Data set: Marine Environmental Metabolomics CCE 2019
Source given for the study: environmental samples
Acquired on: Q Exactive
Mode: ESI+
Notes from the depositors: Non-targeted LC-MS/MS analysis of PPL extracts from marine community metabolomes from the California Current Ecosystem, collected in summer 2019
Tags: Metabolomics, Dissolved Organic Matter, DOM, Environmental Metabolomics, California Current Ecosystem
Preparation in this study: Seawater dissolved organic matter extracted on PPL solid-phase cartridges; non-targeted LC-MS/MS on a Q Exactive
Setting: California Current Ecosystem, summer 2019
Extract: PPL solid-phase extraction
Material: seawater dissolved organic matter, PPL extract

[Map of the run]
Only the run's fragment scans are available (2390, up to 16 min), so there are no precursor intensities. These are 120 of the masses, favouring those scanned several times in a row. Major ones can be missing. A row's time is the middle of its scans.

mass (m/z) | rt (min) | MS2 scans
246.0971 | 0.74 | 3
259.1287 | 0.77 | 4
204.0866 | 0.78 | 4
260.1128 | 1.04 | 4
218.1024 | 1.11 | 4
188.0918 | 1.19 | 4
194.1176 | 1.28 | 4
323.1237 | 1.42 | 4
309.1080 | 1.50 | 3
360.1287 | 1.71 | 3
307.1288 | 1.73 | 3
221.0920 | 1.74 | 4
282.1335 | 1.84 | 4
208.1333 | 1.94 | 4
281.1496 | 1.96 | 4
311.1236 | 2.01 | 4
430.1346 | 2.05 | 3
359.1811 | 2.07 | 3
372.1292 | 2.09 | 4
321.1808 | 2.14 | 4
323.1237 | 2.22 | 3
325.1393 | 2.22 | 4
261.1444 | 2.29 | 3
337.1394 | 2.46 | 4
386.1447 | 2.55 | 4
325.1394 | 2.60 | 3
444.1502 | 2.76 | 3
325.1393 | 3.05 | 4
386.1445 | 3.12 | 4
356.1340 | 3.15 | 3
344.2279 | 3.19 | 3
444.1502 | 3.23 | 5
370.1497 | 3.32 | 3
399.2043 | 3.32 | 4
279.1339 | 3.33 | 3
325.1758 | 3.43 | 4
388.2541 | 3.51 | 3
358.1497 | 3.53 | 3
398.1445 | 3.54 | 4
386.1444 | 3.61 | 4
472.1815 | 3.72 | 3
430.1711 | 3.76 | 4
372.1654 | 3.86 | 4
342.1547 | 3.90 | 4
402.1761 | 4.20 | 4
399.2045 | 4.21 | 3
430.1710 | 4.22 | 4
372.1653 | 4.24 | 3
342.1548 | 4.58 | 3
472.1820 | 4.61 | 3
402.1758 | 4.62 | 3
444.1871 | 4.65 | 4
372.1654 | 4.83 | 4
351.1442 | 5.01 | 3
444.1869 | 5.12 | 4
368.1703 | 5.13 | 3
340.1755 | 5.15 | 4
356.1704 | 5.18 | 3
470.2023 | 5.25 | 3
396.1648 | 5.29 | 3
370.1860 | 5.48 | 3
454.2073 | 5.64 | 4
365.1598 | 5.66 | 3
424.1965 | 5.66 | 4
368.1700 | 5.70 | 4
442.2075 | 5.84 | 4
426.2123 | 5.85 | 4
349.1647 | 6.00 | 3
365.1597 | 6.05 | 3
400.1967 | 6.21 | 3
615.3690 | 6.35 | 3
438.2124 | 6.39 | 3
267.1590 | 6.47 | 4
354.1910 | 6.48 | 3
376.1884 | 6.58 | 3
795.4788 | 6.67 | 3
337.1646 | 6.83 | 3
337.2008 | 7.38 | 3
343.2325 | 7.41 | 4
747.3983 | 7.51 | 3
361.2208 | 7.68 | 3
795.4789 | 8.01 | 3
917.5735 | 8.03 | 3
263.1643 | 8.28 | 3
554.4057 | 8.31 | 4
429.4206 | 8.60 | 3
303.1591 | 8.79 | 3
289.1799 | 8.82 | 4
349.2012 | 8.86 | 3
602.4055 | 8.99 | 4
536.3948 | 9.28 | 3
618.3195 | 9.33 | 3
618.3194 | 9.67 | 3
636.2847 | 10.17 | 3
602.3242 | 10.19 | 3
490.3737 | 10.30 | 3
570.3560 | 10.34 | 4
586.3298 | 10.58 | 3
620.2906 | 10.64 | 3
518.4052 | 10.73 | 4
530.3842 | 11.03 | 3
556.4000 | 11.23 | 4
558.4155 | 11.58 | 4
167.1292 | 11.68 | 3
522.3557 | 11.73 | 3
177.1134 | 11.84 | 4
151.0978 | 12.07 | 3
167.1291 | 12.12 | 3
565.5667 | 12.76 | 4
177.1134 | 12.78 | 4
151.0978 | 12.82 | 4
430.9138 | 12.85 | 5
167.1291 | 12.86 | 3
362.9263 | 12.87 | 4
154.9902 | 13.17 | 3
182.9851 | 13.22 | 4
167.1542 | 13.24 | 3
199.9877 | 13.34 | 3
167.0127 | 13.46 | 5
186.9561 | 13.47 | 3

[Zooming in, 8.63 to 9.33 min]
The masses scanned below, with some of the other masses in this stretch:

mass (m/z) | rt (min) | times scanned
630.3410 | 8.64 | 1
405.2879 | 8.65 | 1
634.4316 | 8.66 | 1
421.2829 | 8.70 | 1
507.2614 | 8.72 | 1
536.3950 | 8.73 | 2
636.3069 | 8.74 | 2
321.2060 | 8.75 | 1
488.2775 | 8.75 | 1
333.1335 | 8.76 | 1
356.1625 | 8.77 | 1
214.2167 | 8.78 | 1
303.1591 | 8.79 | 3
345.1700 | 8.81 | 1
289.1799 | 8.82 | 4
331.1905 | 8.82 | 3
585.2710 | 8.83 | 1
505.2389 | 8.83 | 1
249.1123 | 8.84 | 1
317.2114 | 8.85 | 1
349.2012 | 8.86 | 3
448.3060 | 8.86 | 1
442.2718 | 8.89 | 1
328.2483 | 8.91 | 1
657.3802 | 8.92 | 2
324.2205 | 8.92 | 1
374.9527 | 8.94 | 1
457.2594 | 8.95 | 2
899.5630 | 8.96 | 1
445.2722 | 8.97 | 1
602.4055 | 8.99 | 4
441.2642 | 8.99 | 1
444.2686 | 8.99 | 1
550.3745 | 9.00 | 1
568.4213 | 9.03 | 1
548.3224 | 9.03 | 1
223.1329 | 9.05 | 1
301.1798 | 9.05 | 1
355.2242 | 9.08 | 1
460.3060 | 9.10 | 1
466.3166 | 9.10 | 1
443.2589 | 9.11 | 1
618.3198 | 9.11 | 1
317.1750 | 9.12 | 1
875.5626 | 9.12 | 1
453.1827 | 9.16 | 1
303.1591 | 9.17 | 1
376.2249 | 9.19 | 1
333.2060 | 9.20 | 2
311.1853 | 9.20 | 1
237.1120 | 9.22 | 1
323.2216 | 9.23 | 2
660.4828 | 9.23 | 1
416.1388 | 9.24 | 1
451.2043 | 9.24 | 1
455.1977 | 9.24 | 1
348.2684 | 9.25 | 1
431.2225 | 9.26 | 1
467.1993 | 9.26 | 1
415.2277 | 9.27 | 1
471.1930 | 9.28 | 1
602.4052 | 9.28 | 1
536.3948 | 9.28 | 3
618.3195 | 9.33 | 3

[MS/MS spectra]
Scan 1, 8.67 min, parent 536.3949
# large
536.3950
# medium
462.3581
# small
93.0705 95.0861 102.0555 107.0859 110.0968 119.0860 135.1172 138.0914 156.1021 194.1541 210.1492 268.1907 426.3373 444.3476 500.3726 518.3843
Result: Composition C31H54NO6+; not identified further.
Peaks:
93.0705 C7H9+
95.0861 C7H11+
102.0555 C4H8NO2+
107.0859 C8H11+
110.0968 C7H12N+
119.0860 C9H11+
135.1172 C10H15+
138.0914 C8H12NO+
156.1021 C8H14NO2+
194.1541 C12H20NO+
210.1492 C12H20NO2+
268.1907 C15H26NO3+
426.3373 C28H44NO2+
444.3476 C28H46NO3+
462.3581 C28H48NO4+
518.3843 C31H52NO5+
536.3950 C31H54NO6+ (precursor)

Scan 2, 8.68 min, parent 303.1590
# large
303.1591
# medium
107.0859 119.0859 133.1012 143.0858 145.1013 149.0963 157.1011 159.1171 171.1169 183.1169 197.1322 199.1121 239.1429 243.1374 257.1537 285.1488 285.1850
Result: Composition C18H23O4+; not identified further.
Peaks:
107.0859 C8H11+
119.0859 C9H11+
143.0858 C11H11+
149.0963 C10H13O+
157.1011 C12H13+
159.1171 C12H15+
171.1169 C13H15+
183.1169 C14H15+
197.1322 C15H17+
199.1121 C14H15O+
239.1429 C17H19O+
257.1537 C17H21O2+
285.1488 C18H21O3+
303.1591 C18H23O4+ (precursor)

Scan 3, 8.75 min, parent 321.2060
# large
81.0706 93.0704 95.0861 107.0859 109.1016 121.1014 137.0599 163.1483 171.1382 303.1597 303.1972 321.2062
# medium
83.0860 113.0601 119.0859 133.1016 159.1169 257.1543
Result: Composition C19H29O4+; not identified further.
Peaks:
81.0706 C6H9+
83.0860 C6H11+
93.0704 C7H9+
95.0861 C7H11+
107.0859 C8H11+
109.1016 C8H13+
113.0601 C6H9O2+
119.0859 C9H11+
121.1014 C9H13+
137.0599 C8H9O2+
159.1169 C12H15+
163.1483 C12H19+
171.1382 C10H19O2+
257.1543 C17H21O2+
303.1972 C19H27O3+
321.2062 C19H29O4+ (precursor)

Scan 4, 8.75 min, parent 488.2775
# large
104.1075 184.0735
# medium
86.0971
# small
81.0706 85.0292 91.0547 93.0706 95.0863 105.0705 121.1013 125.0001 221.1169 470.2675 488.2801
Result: LPC 16:4, C24H42NO7P, [M+H]+; lysophosphatidylcholine by its class-specific fragments.
Peaks:
86.0971 C5H12N+
104.1075 C5H14NO+
125.0001 C2H6O4P+
184.0735 C5H15NO4P+
470.2675 C24H41NO6P+
488.2801 C24H43NO7P+ (precursor)

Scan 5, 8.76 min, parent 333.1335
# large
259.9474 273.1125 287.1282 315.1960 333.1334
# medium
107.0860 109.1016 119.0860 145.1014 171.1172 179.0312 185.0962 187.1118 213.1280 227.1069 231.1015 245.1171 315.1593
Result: Composition C18H21O6+; not identified further.
Peaks:
107.0860 C8H11+
109.1016 C8H13+
119.0860 C9H11+
171.1172 C13H15+
185.0962 C13H13O+
187.1118 C13H15O+
213.1280 C15H17O+
227.1069 C15H15O2+
231.1015 C14H15O3+
245.1171 C15H17O3+
273.1125 C16H17O4+
287.1282 C17H19O4+
333.1334 C18H21O6+ (precursor)

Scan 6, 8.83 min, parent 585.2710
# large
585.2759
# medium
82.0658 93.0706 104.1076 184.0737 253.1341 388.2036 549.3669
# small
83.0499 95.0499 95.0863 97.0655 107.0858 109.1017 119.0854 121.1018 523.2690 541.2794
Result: Fragments with one fitting formula: 121.1018 C9H13+, 109.1017 C8H13+, 107.0858 C8H11+, 104.1076 C5H14NO+, 97.0655 C6H9O+, 95.0863 C7H11+, 95.0499 C6H7O+, 93.0706 C7H9+, 83.0499 C5H7O+, 82.0658 C5H8N+.

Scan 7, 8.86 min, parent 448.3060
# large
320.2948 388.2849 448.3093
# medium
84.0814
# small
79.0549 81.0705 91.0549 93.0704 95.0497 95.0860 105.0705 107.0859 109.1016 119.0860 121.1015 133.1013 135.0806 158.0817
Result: Tentative composition C26H42NO5+.
Peaks:
79.0549 C6H7+
81.0705 C6H9+
84.0814 C5H10N+
91.0549 C7H7+
93.0704 C7H9+
95.0497 C6H7O+
95.0860 C7H11+
105.0705 C8H9+
107.0859 C8H11+
109.1016 C8H13+
119.0860 C9H11+
121.1015 C9H13+
135.0806 C9H11O+
158.0817 C7H12NO3+
388.2849 C24H38NO3+
448.3093 C26H42NO5+ (precursor)

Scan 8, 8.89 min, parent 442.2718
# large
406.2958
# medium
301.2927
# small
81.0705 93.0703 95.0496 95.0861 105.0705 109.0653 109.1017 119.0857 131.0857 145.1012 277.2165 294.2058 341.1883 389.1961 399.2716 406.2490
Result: Precursor loses HCl to 406.2958. Fragments with one fitting formula: 131.0857 C10H11+, 119.0857 C9H11+, 109.1017 C8H13+, 109.0653 C7H9O+, 105.0705 C8H9+, 95.0861 C7H11+, 93.0703 C7H9+, 81.0705 C6H9+.

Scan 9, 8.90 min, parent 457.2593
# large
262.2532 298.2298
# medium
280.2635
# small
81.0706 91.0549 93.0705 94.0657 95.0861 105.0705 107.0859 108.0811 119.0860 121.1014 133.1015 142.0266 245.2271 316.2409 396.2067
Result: Precursor loses C2H8NO4P to 316.2409. Fragments with one fitting formula: 119.0860 C9H11+, 107.0859 C8H11+, 105.0705 C8H9+, 95.0861 C7H11+, 94.0657 C6H8N+, 93.0705 C7H9+, 91.0549 C7H7+, 81.0706 C6H9+.

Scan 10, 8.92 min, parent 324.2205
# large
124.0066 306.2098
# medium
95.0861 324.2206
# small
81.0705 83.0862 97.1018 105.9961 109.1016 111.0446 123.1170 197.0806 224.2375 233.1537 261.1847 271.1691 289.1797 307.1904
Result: Likely formula C15H33NO4S ([M+H]+, ion C15H34NO4S+). Class: Organic sulfonic acids and derivatives.
Ranked candidates for C15H33NO4S [M+H]+:
CCCCCCCCCCCCC(O)C(N)CS(=O)(=O)O (in silico) 0.13
CC(C)CCCCCCCCCC(O)C(N)CS(=O)(=O)O (in silico) 0.03
none of these 0.84
Peaks:
81.0705 C6H9+
83.0862 C6H11+
95.0861 C7H11+
97.1018 C7H13+
105.9961 C2H4NO2S+
109.1016 C8H13+
123.1170 C9H15+
124.0066 C2H6NO3S+
224.2375 C15H30N+
306.2098 C15H32NO3S+
324.2206 C15H34NO4S+ (precursor)

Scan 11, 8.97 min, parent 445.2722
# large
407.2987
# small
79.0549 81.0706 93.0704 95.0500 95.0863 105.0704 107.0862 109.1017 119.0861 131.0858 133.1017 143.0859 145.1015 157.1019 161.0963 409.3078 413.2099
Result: Fragments with one fitting formula: 161.0963 C11H13O+, 157.1019 C12H13+, 143.0859 C11H11+, 131.0858 C10H11+, 119.0861 C9H11+, 109.1017 C8H13+, 107.0862 C8H11+, 105.0704 C8H9+, 95.0863 C7H11+, 93.0704 C7H9+, 81.0706 C6H9+, 79.0549 C6H7+.

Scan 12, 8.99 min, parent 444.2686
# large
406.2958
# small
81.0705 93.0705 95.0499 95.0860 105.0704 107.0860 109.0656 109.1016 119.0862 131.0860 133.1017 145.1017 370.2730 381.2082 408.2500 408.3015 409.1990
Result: Fragments with one fitting formula: 131.0860 C10H11+, 119.0862 C9H11+, 109.1016 C8H13+, 109.0656 C7H9O+, 107.0860 C8H11+, 105.0704 C8H9+, 95.0860 C7H11+, 95.0499 C6H7O+, 93.0705 C7H9+, 81.0705 C6H9+.

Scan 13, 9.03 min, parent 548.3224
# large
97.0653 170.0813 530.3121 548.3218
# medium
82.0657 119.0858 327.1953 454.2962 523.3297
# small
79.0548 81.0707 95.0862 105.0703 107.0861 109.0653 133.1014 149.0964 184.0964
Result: Composition C30H46NO8+; not identified further.
Peaks:
79.0548 C6H7+
81.0707 C6H9+
82.0657 C5H8N+
95.0862 C7H11+
97.0653 C6H9O+
105.0703 C8H9+
107.0861 C8H11+
109.0653 C7H9O+
119.0858 C9H11+
149.0964 C10H13O+
170.0813 C8H12NO3+
454.2962 C28H40NO4+
530.3121 C30H44NO7+
548.3218 C30H46NO8+ (precursor)

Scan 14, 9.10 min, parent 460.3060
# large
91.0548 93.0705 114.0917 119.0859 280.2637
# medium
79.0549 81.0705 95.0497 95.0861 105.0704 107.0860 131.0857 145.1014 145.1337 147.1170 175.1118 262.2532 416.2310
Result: Composition C27H42NO5+; not identified further.
Peaks:
79.0549 C6H7+
81.0705 C6H9+
91.0548 C7H7+
93.0705 C7H9+
95.0497 C6H7O+
95.0861 C7H11+
105.0704 C8H9+
107.0860 C8H11+
114.0917 C6H12NO+
119.0859 C9H11+
131.0857 C10H11+
147.1170 C11H15+
175.1118 C12H15O+
262.2532 C18H32N+
280.2637 C18H34NO+

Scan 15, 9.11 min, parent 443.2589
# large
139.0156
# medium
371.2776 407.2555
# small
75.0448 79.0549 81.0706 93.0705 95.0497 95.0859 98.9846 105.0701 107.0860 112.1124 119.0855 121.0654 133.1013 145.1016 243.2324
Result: Fragments with one fitting formula: 121.0654 C8H9O+, 119.0855 C9H11+, 112.1124 C7H14N+, 107.0860 C8H11+, 105.0701 C8H9+, 95.0859 C7H11+, 95.0497 C6H7O+, 93.0705 C7H9+, 81.0706 C6H9+, 79.0549 C6H7+.

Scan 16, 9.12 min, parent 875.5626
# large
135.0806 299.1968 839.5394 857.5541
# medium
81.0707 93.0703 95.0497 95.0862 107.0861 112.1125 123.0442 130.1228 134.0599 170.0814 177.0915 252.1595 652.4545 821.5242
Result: Tentative composition C48H79N2O12+.
Peaks:
81.0707 C6H9+
93.0703 C7H9+
95.0497 C6H7O+
95.0862 C7H11+
107.0861 C8H11+
112.1125 C7H14N+
123.0442 C7H7O2+
130.1228 C7H16NO+
134.0599 C8H8NO+
135.0806 C9H11O+
170.0814 C8H12NO3+
177.0915 C11H13O2+
252.1595 C14H22NO3+
299.1968 C15H27N2O4+
857.5541 C48H77N2O11+

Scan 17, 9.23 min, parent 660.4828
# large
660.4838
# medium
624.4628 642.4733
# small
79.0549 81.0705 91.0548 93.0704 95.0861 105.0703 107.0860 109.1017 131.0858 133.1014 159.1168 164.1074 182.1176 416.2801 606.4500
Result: Tentative composition C39H66NO7+.
Peaks:
79.0549 C6H7+
81.0705 C6H9+
91.0548 C7H7+
93.0704 C7H9+
95.0861 C7H11+
105.0703 C8H9+
107.0860 C8H11+
109.1017 C8H13+
131.0858 C10H11+
159.1168 C12H15+
164.1074 C10H14NO+
182.1176 C10H16NO2+
416.2801 C25H38NO4+
606.4500 C36H62O7+•
624.4628 C39H62NO5+
642.4733 C39H64NO6+
660.4838 C39H66NO7+ (precursor)

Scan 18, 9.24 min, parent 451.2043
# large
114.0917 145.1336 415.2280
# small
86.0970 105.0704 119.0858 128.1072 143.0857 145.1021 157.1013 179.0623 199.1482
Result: Precursor loses HCl to 415.2280. Fragments with one fitting formula: 145.1336 C7H17N2O+, 114.0917 C6H12NO+, 86.0970 C5H12N+.

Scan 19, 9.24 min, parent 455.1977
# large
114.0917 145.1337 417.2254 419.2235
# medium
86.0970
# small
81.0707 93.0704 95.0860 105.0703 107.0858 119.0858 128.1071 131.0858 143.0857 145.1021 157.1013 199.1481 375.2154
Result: Precursor loses HCl to 419.2235. Fragments with one fitting formula: 157.1013 C12H13+, 145.1337 C7H17N2O+, 143.0857 C11H11+, 128.1071 C7H14NO+, 114.0917 C6H12NO+, 86.0970 C5H12N+.

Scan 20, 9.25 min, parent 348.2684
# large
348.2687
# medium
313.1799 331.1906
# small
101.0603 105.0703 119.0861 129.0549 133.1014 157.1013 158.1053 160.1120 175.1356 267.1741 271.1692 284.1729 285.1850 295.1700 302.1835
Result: Tentative composition C25H34N+. This ion alone may not settle the call.

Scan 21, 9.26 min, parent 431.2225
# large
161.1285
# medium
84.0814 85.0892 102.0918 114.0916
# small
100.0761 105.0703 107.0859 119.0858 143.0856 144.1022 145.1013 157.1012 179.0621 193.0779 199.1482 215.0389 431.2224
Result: Fragments with one fitting formula: 144.1022 C7H14NO2+, 143.0856 C11H11+, 114.0916 C6H12NO+, 102.0918 C5H12NO+, 84.0814 C5H10N+.

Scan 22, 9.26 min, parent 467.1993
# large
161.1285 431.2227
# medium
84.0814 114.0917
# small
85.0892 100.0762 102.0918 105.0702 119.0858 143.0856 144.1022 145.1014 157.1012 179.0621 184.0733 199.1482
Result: Fragments with one fitting formula: 144.1022 C7H14NO2+, 143.0856 C11H11+, 114.0917 C6H12NO+, 102.0918 C5H12NO+, 84.0814 C5H10N+.

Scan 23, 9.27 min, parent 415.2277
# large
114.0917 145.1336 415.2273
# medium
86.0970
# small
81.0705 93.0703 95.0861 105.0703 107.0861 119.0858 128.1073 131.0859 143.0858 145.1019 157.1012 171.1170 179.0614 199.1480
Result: Fragments with one fitting formula: 157.1012 C12H13+, 145.1336 C7H17N2O+, 143.0858 C11H11+, 128.1073 C7H14NO+, 119.0858 C9H11+, 114.0917 C6H12NO+, 107.0861 C8H11+, 86.0970 C5H12N+.

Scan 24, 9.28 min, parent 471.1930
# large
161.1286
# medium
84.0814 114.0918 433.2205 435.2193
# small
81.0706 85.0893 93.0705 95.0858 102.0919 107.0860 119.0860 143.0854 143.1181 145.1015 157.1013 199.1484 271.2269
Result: Fragments with one fitting formula: 161.1286 C7H17N2O2+, 157.1013 C12H13+, 143.1181 C7H15N2O+, 119.0860 C9H11+, 114.0918 C6H12NO+, 107.0860 C8H11+, 102.0919 C5H12NO+, 95.0858 C7H11+, 93.0705 C7H9+, 84.0814 C5H10N+, 81.0706 C6H9+.

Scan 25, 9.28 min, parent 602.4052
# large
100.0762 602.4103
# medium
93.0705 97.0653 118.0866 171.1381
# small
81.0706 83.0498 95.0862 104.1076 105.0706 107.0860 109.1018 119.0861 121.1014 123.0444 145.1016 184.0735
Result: Tentative composition C35H56NO7+.
Peaks:
81.0706 C6H9+
83.0498 C5H7O+
93.0705 C7H9+
95.0862 C7H11+
97.0653 C6H9O+
100.0762 C5H10NO+
104.1076 C5H14NO+
105.0706 C8H9+
107.0860 C8H11+
109.1018 C8H13+
118.0866 C5H12NO2+
119.0861 C9H11+
121.1014 C9H13+
123.0444 C7H7O2+
171.1381 C10H19O2+
602.4103 C35H56NO7+ (precursor)

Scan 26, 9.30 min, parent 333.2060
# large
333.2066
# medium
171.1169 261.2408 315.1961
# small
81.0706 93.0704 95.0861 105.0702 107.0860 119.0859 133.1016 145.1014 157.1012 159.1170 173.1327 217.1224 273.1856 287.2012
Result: Composition C20H29O4+; not identified further.
Peaks:
81.0706 C6H9+
93.0704 C7H9+
95.0861 C7H11+
105.0702 C8H9+
107.0860 C8H11+
119.0859 C9H11+
157.1012 C12H13+
159.1170 C12H15+
171.1169 C13H15+
173.1327 C13H17+
217.1224 C14H17O2+
273.1856 C18H25O2+
287.2012 C19H27O2+
315.1961 C20H27O3+
333.2066 C20H29O4+ (precursor)

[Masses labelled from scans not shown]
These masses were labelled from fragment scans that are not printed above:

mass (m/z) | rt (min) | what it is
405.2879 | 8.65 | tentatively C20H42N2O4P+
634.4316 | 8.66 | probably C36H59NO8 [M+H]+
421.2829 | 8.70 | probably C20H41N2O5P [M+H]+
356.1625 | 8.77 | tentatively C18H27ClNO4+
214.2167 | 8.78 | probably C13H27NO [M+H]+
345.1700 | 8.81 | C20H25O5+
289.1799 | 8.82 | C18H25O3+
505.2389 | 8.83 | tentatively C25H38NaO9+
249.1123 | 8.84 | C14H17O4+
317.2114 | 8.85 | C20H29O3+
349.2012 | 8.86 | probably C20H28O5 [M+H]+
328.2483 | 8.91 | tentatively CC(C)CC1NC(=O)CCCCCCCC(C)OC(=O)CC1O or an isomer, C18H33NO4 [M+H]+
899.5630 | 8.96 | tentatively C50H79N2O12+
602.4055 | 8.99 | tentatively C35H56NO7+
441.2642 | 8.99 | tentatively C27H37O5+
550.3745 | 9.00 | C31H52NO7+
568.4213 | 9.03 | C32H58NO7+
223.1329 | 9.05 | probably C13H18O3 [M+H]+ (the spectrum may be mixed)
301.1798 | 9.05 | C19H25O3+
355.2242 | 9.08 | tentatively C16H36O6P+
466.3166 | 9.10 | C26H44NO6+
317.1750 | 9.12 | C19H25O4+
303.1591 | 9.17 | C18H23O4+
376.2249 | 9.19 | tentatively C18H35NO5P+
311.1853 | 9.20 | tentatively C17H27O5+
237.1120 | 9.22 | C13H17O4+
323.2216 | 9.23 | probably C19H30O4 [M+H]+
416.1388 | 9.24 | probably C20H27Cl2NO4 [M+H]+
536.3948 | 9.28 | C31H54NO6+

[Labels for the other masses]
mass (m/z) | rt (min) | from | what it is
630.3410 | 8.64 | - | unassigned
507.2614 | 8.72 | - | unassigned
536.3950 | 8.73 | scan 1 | C31H54NO6+
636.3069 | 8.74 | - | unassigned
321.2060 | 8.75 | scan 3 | C19H29O4+
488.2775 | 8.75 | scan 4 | LPC 16:4, C24H42NO7P [M+H]+
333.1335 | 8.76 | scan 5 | C18H21O6+
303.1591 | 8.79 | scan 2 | C18H23O4+
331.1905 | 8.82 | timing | probably [M+H-H2O]+ of the molecule that gives 349.2012 (C20H28O5)
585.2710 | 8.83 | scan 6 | unassigned
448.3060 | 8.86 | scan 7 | tentatively C26H42NO5+
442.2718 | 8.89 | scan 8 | unassigned
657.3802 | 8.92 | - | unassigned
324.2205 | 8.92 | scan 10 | probably C15H33NO4S [M+H]+
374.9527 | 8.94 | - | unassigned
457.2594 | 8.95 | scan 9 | unassigned
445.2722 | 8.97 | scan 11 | unassigned
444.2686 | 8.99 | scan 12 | unassigned
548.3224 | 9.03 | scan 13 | C30H46NO8+
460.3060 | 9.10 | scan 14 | C27H42NO5+
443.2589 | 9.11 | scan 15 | unassigned
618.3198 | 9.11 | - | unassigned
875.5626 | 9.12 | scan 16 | tentatively C48H79N2O12+
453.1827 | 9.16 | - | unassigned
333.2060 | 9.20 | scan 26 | C20H29O4+
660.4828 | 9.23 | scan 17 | tentatively C39H66NO7+
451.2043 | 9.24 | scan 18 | unassigned
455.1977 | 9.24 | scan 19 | unassigned
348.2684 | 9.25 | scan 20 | tentatively C25H34N+
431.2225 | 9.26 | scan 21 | unassigned
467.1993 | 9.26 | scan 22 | unassigned
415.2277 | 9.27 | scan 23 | unassigned
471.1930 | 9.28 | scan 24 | unassigned
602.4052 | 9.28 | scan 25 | tentatively C35H56NO7+
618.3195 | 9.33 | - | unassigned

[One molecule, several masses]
- At 8.86 min, 2 masses probably come from one molecule, C20H28O5: 349.2012 [M+H]+ and 331.1905 [M+H-H2O]+.